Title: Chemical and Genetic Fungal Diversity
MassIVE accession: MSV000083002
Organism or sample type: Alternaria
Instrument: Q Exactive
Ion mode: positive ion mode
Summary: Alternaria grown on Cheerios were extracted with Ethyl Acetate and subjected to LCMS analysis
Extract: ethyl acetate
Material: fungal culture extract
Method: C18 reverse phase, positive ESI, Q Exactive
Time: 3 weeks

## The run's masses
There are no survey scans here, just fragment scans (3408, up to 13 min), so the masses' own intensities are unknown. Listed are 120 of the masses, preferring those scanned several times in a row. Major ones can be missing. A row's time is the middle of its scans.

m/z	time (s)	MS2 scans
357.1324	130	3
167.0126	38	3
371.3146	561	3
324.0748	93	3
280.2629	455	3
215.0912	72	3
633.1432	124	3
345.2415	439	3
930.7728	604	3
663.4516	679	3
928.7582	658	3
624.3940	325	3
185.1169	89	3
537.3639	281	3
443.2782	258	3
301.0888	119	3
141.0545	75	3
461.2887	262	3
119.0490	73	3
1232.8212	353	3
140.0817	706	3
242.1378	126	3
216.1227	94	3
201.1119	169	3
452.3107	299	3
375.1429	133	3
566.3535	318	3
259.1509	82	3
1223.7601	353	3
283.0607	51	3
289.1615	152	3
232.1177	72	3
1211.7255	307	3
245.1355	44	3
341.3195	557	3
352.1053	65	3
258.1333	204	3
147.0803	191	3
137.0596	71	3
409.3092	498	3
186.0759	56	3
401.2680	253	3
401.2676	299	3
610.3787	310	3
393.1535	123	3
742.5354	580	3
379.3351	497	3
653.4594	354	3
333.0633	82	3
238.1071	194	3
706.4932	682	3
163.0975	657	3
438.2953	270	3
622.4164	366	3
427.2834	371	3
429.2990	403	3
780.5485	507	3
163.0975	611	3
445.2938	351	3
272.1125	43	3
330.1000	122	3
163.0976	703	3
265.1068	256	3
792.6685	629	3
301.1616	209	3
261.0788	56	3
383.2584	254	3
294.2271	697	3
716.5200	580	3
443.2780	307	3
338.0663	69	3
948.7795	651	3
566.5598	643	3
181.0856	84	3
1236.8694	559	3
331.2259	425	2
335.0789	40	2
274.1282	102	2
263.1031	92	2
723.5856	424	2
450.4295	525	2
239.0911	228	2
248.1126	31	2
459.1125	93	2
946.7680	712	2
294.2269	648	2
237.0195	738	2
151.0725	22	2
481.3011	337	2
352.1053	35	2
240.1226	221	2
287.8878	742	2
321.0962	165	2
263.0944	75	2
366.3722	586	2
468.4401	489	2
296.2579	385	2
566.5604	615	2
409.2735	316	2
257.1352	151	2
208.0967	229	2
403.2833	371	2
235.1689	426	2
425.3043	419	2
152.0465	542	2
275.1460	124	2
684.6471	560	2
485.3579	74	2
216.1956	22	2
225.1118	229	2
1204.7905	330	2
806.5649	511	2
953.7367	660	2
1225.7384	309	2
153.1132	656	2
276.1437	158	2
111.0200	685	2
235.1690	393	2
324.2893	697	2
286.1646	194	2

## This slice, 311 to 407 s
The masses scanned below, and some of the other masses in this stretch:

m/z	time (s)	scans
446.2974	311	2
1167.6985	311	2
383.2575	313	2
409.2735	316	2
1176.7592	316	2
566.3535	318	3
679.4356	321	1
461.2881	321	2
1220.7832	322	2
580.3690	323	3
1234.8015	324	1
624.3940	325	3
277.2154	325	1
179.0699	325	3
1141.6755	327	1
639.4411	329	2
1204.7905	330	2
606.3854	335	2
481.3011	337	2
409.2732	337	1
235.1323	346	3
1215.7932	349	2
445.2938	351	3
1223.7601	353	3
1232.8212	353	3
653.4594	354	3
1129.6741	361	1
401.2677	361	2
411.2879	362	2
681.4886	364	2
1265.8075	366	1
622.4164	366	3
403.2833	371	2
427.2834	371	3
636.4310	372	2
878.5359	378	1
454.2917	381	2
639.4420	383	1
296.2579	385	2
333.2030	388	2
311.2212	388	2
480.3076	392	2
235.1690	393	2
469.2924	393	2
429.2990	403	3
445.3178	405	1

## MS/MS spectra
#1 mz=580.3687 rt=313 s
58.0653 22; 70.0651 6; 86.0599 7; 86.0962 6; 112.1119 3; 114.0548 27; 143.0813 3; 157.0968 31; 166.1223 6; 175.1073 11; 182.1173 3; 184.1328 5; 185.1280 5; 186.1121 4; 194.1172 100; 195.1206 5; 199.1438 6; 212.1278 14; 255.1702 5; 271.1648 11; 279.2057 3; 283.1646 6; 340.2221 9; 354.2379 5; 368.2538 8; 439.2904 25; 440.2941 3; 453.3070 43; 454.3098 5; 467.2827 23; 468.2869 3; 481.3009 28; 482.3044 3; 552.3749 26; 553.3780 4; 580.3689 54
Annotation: [M+H]+ of C29H49N5O7. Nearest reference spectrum 3-L-Valinedestruxin B, CCC(C)C1NC(=O)C2CCCN2C(=O)C(CC(C)C)OC(=O)CCNC(=O)C(C)N(C)C(=O)C(C(C)C)NC1=O; the fit is partial, so an isomer is as likely.
Annotated peaks: 58.0653 = C3H8N+; 70.0651 = C4H8N+; 86.0599 = C4H8NO+; 114.0548 = C5H8NO2+; 157.0968 = C7H13N2O2+; 175.1073 = C7H15N2O3+; 185.1280 = C9H17N2O2+; 194.1172 = C11H16NO2+; 212.1278 = C11H18NO3+; 255.1702 = C13H23N2O3+; 271.1648 = C13H23N2O4+; 279.2057 = C16H27N2O2+; 283.1646 = C14H23N2O4+; 340.2221 = C17H30N3O4+; 368.2538 = C19H34N3O4+; 453.3070 = C23H41N4O5+; 481.3009 = C24H41N4O6+; 552.3749 = C28H50N5O6+; 580.3689 = C29H50N5O7+ precursor

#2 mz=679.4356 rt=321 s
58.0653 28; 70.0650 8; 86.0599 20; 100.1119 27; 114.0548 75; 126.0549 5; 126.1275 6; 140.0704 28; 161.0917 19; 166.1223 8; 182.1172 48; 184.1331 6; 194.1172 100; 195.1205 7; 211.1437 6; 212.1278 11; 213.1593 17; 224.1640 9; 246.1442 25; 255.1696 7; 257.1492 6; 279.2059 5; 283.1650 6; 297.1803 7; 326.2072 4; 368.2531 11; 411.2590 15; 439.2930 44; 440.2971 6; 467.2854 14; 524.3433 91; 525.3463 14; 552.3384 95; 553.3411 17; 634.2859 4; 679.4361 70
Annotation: Ion C34H59N6O8+, likely [M+H]+ of C34H58N6O8; structure open.
Annotated peaks: 58.0653 = C3H8N+; 70.0650 = C4H8N+; 86.0599 = C4H8NO+; 100.1119 = C6H14N+; 114.0548 = C5H8NO2+; 126.0549 = C6H8NO2+; 126.1275 = C8H16N+; 140.0704 = C7H10NO2+; 161.0917 = C6H13N2O3+; 166.1223 = C10H16NO+; 182.1172 = C10H16NO2+; 184.1331 = C10H18NO2+; 194.1172 = C11H16NO2+; 211.1437 = C11H19N2O2+; 212.1278 = C11H18NO3+; 213.1593 = C11H21N2O2+; 224.1640 = C13H22NO2+; 246.1442 = C10H20N3O4+; 255.1696 = C13H23N2O3+; 257.1492 = C12H21N2O4+; 279.2059 = C16H27N2O2+; 297.1803 = C15H25N2O4+; 326.2072 = C16H28N3O4+; 368.2531 = C19H34N3O4+; 411.2590 = C20H35N4O5+; 467.2854 = C23H39N4O6+; 524.3433 = C26H46N5O6+; 552.3384 = C27H46N5O7+; 679.4361 = C34H59N6O8+ precursor

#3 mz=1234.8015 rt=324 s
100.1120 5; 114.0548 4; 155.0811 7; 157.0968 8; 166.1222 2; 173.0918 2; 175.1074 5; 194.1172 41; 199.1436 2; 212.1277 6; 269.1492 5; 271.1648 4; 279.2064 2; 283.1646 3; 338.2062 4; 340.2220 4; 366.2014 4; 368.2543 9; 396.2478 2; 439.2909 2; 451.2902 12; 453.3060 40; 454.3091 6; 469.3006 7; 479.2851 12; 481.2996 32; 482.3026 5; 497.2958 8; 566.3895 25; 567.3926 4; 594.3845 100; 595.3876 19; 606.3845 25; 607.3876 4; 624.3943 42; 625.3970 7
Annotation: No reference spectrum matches. No formula scored well. By mass alone: 157.0968 C7H13N2O2+, 155.0811 C7H11N2O2+.

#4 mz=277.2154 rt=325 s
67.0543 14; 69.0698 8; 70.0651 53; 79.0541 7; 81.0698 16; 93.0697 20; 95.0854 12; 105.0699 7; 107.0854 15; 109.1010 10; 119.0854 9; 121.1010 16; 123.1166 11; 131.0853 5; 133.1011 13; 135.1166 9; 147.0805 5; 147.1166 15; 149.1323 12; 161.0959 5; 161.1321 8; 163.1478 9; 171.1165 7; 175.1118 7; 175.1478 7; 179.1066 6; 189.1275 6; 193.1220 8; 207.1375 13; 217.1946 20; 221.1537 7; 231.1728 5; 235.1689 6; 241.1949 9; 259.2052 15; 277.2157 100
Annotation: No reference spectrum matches. No formula scored well. Mass differences fit H2O to 259.2052, 2 H2O to 241.1949, C4H8 to 221.1537, C2H4O2 to 217.1946. By mass alone: 163.1478 C12H19+, 161.1321 C12H17+, 149.1323 C11H17+, 147.1166 C11H15+, 135.1166 C10H15+, 133.1011 C10H13+, 131.0853 C10H11+, 123.1166 C9H15+, 121.1010 C9H13+, 119.0854 C9H11+, 109.1010 C8H13+, 107.0854 C8H11+, 105.0699 C8H9+, 95.0854 C7H11+, 93.0697 C7H9+, 81.0698 C6H9+, 79.0541 C6H7+, 70.0651 C4H8N+, 69.0698 C5H9+, 67.0543 C5H7+.

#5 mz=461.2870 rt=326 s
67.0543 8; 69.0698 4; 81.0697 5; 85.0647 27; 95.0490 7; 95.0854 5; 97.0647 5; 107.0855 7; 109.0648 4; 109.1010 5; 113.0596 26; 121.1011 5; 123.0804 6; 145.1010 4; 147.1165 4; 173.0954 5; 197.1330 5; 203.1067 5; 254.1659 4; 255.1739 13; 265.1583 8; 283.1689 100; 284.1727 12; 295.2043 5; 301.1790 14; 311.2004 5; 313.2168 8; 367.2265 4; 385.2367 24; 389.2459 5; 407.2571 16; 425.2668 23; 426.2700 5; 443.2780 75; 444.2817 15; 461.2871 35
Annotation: Ion C27H41O6+, likely [M+H]+ of C27H40O6; structure open.
Annotated peaks: 67.0543 = C5H7+; 69.0698 = C5H9+; 81.0697 = C6H9+; 85.0647 = C5H9O+; 95.0490 = C6H7O+; 95.0854 = C7H11+; 97.0647 = C6H9O+; 107.0855 = C8H11+; 109.1010 = C8H13+; 113.0596 = C6H9O2+; 121.1011 = C9H13+; 123.0804 = C8H11O+; 145.1010 = C11H13+; 173.0954 = C12H13O+; 197.1330 = C15H17+; 203.1067 = C13H15O2+; 255.1739 = C18H23O+; 283.1689 = C19H23O2+; 295.2043 = C21H27O+; 301.1790 = C19H25O3+; 311.2004 = C21H27O2+; 313.2168 = C21H29O2+; 385.2367 = C24H33O4+; 389.2459 = C27H33O2+; 407.2571 = C27H35O3+; 425.2668 = C27H37O4+; 443.2780 = C27H39O5+; 461.2871 = C27H41O6+ precursor

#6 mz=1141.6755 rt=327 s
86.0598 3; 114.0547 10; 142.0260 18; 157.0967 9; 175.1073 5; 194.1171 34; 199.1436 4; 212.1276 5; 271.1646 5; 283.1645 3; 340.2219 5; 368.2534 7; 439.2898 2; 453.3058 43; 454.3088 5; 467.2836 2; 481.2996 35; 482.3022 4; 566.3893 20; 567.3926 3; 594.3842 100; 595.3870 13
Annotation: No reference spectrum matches. No formula scored well. By mass alone: 157.0967 C7H13N2O2+, 114.0547 C5H8NO2+.

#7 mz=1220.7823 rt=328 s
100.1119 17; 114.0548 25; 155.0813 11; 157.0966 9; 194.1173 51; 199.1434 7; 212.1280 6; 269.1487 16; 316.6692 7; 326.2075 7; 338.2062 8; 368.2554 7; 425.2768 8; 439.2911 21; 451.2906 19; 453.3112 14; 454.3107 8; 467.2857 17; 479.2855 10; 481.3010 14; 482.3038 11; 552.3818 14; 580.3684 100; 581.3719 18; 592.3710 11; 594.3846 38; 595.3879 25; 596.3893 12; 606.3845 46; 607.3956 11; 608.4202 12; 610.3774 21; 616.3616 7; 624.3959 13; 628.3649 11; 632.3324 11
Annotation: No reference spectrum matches. No formula scored well. By mass alone: 157.0966 C7H13N2O2+, 155.0813 C7H11N2O2+, 114.0548 C5H8NO2+, 100.1119 C6H14N+.

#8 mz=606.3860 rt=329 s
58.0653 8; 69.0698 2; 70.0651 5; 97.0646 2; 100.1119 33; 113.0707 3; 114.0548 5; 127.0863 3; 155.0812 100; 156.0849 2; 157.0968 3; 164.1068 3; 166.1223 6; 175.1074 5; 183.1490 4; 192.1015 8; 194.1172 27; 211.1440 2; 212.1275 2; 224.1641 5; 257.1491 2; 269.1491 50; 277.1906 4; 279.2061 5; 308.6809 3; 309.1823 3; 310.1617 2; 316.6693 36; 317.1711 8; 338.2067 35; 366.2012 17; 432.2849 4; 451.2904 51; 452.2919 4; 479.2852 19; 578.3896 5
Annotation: Ion C31H52N5O7+, likely [M+H]+ of C31H51N5O7; structure open.
Annotated peaks: 58.0653 = C3H8N+; 70.0651 = C4H8N+; 100.1119 = C6H14N+; 114.0548 = C5H8NO2+; 155.0812 = C7H11N2O2+; 166.1223 = C10H16NO+; 175.1074 = C7H15N2O3+; 192.1015 = C11H14NO2+; 194.1172 = C11H16NO2+; 224.1641 = C13H22NO2+; 269.1491 = C13H21N2O4+; 277.1906 = C16H25N2O2+; 279.2061 = C16H27N2O2+; 317.1711 = C14H25N2O6+; 338.2067 = C17H28N3O4+; 366.2012 = C18H28N3O5+; 432.2849 = C24H38N3O4+; 451.2904 = C23H39N4O5+; 479.2852 = C24H39N4O6+; 578.3896 = C30H52N5O6+

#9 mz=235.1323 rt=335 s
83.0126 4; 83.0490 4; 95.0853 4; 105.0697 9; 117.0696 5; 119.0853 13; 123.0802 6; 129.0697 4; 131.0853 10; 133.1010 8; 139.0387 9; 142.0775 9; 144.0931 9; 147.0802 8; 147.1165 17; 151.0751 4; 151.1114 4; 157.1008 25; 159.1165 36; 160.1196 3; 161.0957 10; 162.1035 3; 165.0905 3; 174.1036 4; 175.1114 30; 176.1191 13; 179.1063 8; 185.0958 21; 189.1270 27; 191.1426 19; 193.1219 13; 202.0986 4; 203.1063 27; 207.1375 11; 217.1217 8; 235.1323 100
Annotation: Ion formula C14H19O3+; adduct and structure open.
Annotated peaks: 83.0126 = C4H3O2+; 83.0490 = C5H7O+; 95.0853 = C7H11+; 105.0697 = C8H9+; 117.0696 = C9H9+; 119.0853 = C9H11+; 123.0802 = C8H11O+; 129.0697 = C10H9+; 131.0853 = C10H11+; 133.1010 = C10H13+; 139.0387 = C7H7O3+; 142.0775 = C11H10+•; 144.0931 = C11H12+•; 147.0802 = C10H11O+; 147.1165 = C11H15+; 151.0751 = C9H11O2+; 151.1114 = C10H15O+; 157.1008 = C12H13+; 159.1165 = C12H15+; 161.0957 = C11H13O+; 165.0905 = C10H13O2+; 174.1036 = C12H14O+•; 175.1114 = C12H15O+; 176.1191 = C12H16O+•; 179.1063 = C11H15O2+; 185.0958 = C13H13O+; 189.1270 = C13H17O+; 191.1426 = C13H19O+; 193.1219 = C12H17O2+; 202.0986 = C13H14O2+•; 203.1063 = C13H15O2+; 207.1375 = C13H19O2+; 217.1217 = C14H17O2+; 235.1323 = C14H19O3+ precursor

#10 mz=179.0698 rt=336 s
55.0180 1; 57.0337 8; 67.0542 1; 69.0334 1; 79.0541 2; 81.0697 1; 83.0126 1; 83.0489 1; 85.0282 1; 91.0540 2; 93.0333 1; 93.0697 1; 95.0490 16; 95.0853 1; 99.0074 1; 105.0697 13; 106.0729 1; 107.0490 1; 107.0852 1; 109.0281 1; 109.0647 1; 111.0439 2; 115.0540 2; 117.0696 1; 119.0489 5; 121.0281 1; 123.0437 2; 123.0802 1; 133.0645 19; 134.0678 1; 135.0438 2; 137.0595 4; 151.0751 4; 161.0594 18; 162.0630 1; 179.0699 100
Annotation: Ion C10H11O3+, likely [M+H]+ of C10H10O3; structure open.
Annotated peaks: 55.0180 = C3H3O+; 57.0337 = C3H5O+; 79.0541 = C6H7+; 81.0697 = C6H9+; 83.0489 = C5H7O+; 85.0282 = C4H5O2+; 91.0540 = C7H7+; 95.0490 = C6H7O+; 95.0853 = C7H11+; 99.0074 = C4H3O3+; 105.0697 = C8H9+; 107.0490 = C7H7O+; 109.0647 = C7H9O+; 111.0439 = C6H7O2+; 115.0540 = C9H7+; 117.0696 = C9H9+; 119.0489 = C8H7O+; 121.0281 = C7H5O2+; 123.0437 = C7H7O2+; 133.0645 = C9H9O+; 135.0438 = C8H7O2+; 137.0595 = C8H9O2+; 151.0751 = C9H11O2+; 161.0594 = C10H9O2+; 179.0699 = C10H11O3+ precursor

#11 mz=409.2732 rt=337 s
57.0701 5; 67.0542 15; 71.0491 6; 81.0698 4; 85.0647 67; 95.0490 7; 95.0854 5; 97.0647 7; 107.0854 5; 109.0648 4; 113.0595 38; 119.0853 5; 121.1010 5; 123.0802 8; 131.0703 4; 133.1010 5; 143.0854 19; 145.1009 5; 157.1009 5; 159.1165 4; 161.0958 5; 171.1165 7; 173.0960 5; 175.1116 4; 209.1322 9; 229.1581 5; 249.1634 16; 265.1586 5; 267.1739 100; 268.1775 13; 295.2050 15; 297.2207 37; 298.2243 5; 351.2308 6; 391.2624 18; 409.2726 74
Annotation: Tentative composition C27H37O3+.
Annotated peaks: 57.0701 = C4H9+; 67.0542 = C5H7+; 71.0491 = C4H7O+; 81.0698 = C6H9+; 85.0647 = C5H9O+; 95.0490 = C6H7O+; 95.0854 = C7H11+; 97.0647 = C6H9O+; 107.0854 = C8H11+; 109.0648 = C7H9O+; 113.0595 = C6H9O2+; 119.0853 = C9H11+; 121.1010 = C9H13+; 123.0802 = C8H11O+; 133.1010 = C10H13+; 143.0854 = C11H11+; 145.1009 = C11H13+; 157.1009 = C12H13+; 159.1165 = C12H15+; 161.0958 = C11H13O+; 171.1165 = C13H15+; 173.0960 = C12H13O+; 175.1116 = C12H15O+; 209.1322 = C16H17+; 229.1581 = C16H21O+; 249.1634 = C19H21+; 265.1586 = C19H21O+; 267.1739 = C19H23O+; 295.2050 = C21H27O+; 297.2207 = C21H29O+; 351.2308 = C24H31O2+; 391.2624 = C27H35O2+; 409.2726 = C27H37O3+ precursor

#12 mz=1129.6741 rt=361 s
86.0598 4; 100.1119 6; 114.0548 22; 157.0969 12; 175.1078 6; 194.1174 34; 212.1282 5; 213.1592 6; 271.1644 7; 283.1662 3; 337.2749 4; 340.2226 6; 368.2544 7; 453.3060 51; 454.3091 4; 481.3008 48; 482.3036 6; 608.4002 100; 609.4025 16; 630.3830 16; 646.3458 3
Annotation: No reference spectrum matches. No formula scored well. By mass alone: 157.0969 C7H13N2O2+, 114.0548 C5H8NO2+, 100.1119 C6H14N+.

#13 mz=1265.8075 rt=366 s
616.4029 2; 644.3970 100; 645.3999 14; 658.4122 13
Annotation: Ion formula C64H110N10NaO14+; adduct and structure open. This ion alone may not settle the call. Some main peaks are unassigned, so the spectrum may be mixed.

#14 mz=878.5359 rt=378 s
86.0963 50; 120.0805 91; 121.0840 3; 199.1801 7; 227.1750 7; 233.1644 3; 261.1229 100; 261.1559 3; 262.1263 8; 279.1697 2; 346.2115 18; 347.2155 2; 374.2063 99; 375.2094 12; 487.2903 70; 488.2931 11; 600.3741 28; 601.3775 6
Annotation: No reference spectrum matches. No formula scored well. By mass alone: 120.0805 C8H10N+, 86.0963 C5H12N+.

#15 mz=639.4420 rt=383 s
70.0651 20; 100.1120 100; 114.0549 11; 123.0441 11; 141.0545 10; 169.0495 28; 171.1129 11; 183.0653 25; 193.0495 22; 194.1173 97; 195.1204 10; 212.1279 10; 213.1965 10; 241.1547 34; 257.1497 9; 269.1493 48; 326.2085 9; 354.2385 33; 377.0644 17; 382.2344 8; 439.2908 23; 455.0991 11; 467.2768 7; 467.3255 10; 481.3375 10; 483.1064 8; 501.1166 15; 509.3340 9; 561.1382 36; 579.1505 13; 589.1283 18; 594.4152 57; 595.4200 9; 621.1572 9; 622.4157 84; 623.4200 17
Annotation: Tentative composition C32H59N6O7+.
Annotated peaks: 70.0651 = C4H8N+; 100.1120 = C6H14N+; 114.0549 = C5H8NO2+; 123.0441 = C7H7O2+; 141.0545 = C7H9O3+; 169.0495 = C8H9O4+; 171.1129 = C8H15N2O2+; 193.0495 = C10H9O4+; 194.1173 = C11H16NO2+; 212.1279 = C11H18NO3+; 213.1965 = C12H25N2O+; 241.1547 = C12H21N2O3+; 269.1493 = C13H21N2O4+; 354.2385 = C18H32N3O4+; 439.2908 = C22H39N4O5+; 467.3255 = C29H43N2O3+; 481.3375 = C25H45N4O5+; 622.4157 = C32H56N5O7+
Candidates for C32H55N5O7 [M+NH4]+, with the chance of each: Homodestcardin, CCC(C)C1NC(=O)C2C(C)CCN2C(=O)C(CC(C)C)OC(=O)CCNC(=O)C(C)N(C)C(=O)C(C(C)CC)N(C)C1=O, p=38%; CCC(C)C1(C)NC(=O)C2(C)CCCN2C(=O)C(CC(C)C)OC(=O)CCNC(=O)C(C)N(C)C(=O)C(C(C)C)N(C)C1=O, p=7%; none of these, p=55%

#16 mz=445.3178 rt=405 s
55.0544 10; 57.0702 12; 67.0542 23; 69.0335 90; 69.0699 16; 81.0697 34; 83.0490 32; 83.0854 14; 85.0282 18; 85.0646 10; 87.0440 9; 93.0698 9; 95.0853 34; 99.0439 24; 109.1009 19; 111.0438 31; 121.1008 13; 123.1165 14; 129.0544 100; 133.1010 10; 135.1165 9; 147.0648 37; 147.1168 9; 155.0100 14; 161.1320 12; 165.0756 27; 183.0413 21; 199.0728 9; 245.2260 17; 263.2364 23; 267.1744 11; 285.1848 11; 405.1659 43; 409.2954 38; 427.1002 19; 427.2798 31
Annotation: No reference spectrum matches. No formula scored well. By mass alone: 165.0756 C6H13O5+, 161.1320 C12H17+, 147.1168 C11H15+, 147.0648 C6H11O4+, 135.1165 C10H15+, 133.1010 C10H13+, 129.0544 C6H9O3+, 123.1165 C9H15+, 121.1008 C9H13+, 111.0438 C6H7O2+, 109.1009 C8H13+, 99.0439 C5H7O2+, 95.0853 C7H11+, 93.0698 C7H9+, 87.0440 C4H7O2+, 85.0646 C5H9O+, 85.0282 C4H5O2+, 83.0854 C6H11+, 83.0490 C5H7O+, 81.0697 C6H9+, 69.0699 C5H9+, 69.0335 C4H5O+, 67.0542 C5H7+, 57.0702 C4H9+, 55.0544 C4H7+.

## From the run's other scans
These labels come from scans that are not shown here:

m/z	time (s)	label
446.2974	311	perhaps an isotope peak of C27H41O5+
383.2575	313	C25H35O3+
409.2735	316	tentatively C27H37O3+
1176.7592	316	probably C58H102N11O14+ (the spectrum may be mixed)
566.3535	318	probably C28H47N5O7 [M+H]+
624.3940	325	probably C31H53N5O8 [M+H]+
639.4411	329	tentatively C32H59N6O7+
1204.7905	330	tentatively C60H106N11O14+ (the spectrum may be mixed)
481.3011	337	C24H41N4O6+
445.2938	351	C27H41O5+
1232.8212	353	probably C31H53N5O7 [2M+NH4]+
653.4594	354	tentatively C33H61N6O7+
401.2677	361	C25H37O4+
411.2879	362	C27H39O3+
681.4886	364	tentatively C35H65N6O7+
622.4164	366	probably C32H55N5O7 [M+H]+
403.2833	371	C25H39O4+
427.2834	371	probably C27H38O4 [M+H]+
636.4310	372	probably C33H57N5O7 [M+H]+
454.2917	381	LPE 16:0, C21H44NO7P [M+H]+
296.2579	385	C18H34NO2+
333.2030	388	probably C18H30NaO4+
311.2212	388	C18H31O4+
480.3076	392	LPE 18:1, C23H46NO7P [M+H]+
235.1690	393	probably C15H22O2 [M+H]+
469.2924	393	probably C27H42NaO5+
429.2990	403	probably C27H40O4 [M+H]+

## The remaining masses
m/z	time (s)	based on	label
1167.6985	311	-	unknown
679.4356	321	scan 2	probably C34H58N6O8 [M+H]+
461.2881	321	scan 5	probably C27H40O6 [M+H]+
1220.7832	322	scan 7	unknown
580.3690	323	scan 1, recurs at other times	tentatively 3-L-Valinedestruxin B or an isomer, C29H49N5O7 [M+H]+ (perhaps background, or a peak's tail)
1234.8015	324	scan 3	unknown
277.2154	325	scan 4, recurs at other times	unknown (perhaps background, or a peak's tail)
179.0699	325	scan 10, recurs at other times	probably C10H10O3 [M+H]+ (perhaps background, or a peak's tail)
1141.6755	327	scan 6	unknown
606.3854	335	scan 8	probably C31H51N5O7 [M+H]+
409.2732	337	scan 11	tentatively C27H37O3+
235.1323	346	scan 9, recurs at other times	C14H19O3+ (perhaps background, or a peak's tail)
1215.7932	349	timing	probably [2M+H]+ of the molecule that gives 1232.8212 (C31H53N5O7)
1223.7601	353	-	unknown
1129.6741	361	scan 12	unknown
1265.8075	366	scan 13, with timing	probably [2M+Na]+ of the molecule that gives 622.4164 (C32H55N5O7)
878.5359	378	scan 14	unknown
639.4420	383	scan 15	tentatively C32H59N6O7+
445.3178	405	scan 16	unknown

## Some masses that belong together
- At 353 s, 2 masses probably come from one molecule, C31H53N5O7: 1232.8212 [2M+NH4]+ and 1215.7932 [2M+H]+.
- At 366 s, 2 masses probably come from one molecule, C32H55N5O7: 622.4164 [M+H]+ and 1265.8075 [2M+Na]+.